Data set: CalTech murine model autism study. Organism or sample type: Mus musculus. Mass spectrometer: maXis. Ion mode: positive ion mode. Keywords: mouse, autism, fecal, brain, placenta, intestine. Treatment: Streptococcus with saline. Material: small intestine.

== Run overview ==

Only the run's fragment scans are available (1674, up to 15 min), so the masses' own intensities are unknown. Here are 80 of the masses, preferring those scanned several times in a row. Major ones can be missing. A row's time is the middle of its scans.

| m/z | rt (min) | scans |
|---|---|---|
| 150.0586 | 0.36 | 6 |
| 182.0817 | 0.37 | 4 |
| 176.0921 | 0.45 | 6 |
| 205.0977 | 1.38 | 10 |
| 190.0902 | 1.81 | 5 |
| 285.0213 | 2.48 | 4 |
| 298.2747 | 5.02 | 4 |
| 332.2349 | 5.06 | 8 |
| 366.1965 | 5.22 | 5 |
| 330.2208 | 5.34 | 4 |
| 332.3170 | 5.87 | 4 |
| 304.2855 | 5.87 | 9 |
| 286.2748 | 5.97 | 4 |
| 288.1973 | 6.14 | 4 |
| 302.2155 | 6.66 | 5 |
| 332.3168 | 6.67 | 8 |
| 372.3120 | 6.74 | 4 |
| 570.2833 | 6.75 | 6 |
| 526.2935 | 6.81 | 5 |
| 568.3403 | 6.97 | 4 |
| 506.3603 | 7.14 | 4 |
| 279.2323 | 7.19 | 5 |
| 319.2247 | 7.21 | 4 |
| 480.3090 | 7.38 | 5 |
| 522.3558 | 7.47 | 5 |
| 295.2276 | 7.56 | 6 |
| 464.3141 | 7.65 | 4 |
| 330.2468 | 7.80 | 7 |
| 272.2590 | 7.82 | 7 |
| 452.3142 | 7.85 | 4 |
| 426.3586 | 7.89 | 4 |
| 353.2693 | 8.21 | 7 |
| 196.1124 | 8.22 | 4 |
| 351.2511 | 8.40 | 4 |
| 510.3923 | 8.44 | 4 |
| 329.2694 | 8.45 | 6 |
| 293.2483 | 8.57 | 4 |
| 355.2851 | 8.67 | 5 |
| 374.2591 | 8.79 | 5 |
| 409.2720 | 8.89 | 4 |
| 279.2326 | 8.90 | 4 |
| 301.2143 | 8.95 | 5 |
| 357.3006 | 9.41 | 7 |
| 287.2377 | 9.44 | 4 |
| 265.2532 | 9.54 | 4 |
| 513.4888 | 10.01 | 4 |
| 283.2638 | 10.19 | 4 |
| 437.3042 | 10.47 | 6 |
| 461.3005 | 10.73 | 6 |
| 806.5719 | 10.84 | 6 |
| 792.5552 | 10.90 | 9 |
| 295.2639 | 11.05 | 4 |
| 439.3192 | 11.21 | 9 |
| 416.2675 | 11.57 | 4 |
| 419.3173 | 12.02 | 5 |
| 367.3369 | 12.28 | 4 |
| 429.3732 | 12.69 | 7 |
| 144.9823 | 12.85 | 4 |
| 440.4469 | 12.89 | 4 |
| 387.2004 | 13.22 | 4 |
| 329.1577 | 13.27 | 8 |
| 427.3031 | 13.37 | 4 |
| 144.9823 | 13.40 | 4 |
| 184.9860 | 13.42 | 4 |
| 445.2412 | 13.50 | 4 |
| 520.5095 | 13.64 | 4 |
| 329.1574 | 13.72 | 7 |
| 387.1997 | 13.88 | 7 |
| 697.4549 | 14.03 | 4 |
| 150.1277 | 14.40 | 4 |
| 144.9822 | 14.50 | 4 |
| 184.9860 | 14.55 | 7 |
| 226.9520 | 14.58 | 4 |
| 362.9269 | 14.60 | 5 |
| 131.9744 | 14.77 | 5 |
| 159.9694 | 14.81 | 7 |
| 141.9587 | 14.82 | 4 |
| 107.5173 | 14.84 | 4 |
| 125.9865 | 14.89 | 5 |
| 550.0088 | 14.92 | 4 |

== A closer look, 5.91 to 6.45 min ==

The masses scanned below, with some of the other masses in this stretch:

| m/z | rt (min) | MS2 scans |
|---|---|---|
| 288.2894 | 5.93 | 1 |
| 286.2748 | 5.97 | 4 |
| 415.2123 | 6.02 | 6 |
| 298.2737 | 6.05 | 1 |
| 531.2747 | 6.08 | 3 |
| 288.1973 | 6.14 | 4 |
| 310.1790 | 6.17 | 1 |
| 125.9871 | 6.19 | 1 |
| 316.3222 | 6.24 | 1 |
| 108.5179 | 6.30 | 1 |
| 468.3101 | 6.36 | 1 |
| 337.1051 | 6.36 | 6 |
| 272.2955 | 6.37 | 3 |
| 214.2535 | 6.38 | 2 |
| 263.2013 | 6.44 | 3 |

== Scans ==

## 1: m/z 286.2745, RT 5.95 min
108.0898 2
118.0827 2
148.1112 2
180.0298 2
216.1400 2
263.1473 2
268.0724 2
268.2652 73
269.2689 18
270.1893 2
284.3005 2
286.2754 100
Ion formula C17H36NO2+; adduct and structure open. A better scan would help confirm this.

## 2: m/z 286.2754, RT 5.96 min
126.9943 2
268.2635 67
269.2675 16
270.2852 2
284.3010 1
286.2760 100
Candidate ion formulas, none certain: C17H36NO2+ 0.78. Top candidate: [M+H]+ of C17H35NO2. Mass differences fit H2O to 268.2635.

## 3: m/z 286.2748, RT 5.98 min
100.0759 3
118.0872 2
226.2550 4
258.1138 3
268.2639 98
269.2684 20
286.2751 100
Likely formula C17H35NO2 ([M+H]+, ion C17H36NO2+). A better scan would help confirm this. Estimated probability 0.77.
Peaks: m/z 268.2639 C17H34NO+ (loss of H2O); m/z 286.2751 C17H36NO2+ (precursor)

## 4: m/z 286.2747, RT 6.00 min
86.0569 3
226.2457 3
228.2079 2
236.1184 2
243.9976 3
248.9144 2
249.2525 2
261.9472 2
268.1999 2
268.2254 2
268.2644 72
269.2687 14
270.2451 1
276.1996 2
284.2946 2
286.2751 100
Likely formula C17H35NO2 ([M+H]+, ion C17H36NO2+). A better scan would help confirm this. Estimated probability 0.77.
Peaks: m/z 268.2644 C17H34NO+ (loss of H2O); m/z 286.2751 C17H36NO2+ (precursor)

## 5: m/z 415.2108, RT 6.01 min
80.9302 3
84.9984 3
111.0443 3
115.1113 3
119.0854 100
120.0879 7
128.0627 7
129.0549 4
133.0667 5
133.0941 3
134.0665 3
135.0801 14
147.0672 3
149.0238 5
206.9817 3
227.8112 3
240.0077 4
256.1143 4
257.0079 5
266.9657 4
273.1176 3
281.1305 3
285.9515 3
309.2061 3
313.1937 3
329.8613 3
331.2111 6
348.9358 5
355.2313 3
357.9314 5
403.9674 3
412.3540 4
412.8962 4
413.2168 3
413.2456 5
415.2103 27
Ion formula C24H31O6+; adduct and structure open. A better scan would help confirm this. Estimated probability 0.95.
Peaks: m/z 119.0854 C9H11+; m/z 135.0801 C9H11O+; m/z 149.0238 C8H5O3+; m/z 415.2103 C24H31O6+ (precursor)

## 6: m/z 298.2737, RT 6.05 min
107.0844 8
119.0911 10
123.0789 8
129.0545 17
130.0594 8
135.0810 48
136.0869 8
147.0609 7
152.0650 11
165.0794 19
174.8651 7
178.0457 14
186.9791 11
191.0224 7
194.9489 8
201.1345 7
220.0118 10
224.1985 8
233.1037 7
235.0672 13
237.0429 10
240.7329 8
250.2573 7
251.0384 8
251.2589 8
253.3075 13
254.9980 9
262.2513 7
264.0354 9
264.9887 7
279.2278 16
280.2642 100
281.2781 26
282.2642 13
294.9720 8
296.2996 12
Tentative composition C18H36NO2+. Much of the strong signal is not assigned to this ion.

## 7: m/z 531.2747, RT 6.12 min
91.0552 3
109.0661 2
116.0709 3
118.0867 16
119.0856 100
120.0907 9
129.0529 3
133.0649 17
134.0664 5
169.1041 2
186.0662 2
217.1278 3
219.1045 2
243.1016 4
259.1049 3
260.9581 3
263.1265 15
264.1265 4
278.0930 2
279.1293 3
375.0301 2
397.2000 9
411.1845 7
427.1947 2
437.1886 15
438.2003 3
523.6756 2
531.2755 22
Small ions: 119.0856 C9H11+, 118.0867 C5H12NO2+.

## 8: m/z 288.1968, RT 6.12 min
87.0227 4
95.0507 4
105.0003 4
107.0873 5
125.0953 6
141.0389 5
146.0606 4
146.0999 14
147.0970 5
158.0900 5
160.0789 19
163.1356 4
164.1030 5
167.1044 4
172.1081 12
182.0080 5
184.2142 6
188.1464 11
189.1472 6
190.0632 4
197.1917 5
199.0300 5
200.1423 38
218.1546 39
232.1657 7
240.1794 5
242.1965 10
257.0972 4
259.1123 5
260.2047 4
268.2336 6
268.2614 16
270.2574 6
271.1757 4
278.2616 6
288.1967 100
Tentative composition C18H26NO2+.

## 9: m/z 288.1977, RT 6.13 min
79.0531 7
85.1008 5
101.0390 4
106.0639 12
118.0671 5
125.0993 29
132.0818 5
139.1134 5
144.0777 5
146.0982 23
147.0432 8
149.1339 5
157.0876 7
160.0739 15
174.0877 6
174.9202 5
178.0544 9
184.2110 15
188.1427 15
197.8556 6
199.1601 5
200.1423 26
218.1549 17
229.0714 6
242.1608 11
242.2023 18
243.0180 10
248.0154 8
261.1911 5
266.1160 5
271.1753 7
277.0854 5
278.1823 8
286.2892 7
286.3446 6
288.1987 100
Small ions: 101.0390 C8H5+, 85.1008 C6H13+.

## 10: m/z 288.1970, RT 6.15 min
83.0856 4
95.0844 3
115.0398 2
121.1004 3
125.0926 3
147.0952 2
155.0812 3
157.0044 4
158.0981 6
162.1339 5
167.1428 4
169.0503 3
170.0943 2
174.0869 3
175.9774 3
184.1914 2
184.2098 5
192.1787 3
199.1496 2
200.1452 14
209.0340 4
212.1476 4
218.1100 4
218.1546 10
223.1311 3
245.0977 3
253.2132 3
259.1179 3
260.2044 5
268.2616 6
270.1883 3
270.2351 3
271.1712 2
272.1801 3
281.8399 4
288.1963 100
Mass differences fit NH3 to 271.1712. Small ions: 83.0856 C6H11+.

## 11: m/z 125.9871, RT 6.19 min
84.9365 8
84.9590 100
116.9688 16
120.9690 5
Likely inorganic or metal-containing ion. Estimated probability 0.65.

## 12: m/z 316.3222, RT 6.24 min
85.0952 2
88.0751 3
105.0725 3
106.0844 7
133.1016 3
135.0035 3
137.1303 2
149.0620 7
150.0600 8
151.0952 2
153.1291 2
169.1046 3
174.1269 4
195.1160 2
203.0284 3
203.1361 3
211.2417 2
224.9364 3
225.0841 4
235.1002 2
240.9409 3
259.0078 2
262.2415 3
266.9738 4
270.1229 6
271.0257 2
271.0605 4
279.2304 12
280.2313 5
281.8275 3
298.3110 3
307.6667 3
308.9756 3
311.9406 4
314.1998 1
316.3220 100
Tentative composition C19H42NO2+.

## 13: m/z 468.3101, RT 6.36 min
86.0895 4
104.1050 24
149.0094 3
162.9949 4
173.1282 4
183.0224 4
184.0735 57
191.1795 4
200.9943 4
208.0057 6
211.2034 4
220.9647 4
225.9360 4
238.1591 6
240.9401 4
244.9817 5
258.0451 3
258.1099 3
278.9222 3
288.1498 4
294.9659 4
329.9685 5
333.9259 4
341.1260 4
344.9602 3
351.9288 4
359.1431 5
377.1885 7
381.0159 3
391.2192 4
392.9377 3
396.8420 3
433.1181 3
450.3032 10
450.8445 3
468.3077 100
Ion formula C22H47NO7P+; adduct and structure open. Estimated probability 0.99. Class: Glycerophospholipids.
Peaks: m/z 184.0735 C5H15NO4P+; m/z 191.1795 C14H23+; m/z 238.1591 C17H20N+; m/z 258.1099 C8H21NO6P+; m/z 468.3077 C22H47NO7P+ (precursor)

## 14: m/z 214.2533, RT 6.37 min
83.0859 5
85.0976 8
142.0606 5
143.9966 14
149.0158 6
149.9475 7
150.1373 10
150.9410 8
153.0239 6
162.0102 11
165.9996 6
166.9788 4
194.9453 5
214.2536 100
Tentative composition C14H32N+.

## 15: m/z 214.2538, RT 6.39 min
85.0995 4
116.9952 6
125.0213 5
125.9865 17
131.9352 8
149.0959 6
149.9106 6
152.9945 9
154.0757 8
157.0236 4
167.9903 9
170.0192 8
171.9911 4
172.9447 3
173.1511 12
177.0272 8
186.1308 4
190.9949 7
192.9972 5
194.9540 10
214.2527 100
Tentative composition C14H32N+. A better scan would help confirm this.

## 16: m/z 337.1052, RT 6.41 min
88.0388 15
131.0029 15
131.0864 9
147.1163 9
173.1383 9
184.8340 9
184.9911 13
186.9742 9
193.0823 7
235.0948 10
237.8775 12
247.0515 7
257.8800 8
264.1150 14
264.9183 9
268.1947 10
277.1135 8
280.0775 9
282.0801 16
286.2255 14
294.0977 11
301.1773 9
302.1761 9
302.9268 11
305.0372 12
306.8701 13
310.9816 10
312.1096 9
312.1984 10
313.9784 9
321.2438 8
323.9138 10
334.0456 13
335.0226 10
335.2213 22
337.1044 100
Mass differences fit HNCO to 294.0977. Small ions: 147.1163 C11H15+, 88.0388 C3H6NO2+.

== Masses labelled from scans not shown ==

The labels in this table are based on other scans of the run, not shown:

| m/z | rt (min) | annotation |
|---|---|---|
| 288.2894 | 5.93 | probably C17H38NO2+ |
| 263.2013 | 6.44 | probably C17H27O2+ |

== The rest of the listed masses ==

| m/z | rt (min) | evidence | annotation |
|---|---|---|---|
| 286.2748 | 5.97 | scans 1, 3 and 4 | probably C17H35NO2 [M+H]+ |
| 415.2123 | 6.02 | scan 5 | probably C24H31O6+ |
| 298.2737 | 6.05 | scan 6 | tentatively C18H36NO2+ (the spectrum may be mixed) |
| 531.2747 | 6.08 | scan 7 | no label |
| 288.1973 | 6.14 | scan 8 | tentatively C18H26NO2+ |
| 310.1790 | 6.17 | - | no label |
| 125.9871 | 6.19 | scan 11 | probably an inorganic or metal-containing ion |
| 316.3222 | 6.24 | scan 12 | tentatively C19H42NO2+ |
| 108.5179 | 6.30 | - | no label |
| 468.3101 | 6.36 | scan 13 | C22H47NO7P+ |
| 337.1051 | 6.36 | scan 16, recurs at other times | no label (perhaps background, or a peak's tail) |
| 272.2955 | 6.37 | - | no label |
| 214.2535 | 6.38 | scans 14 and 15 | tentatively C14H32N+ |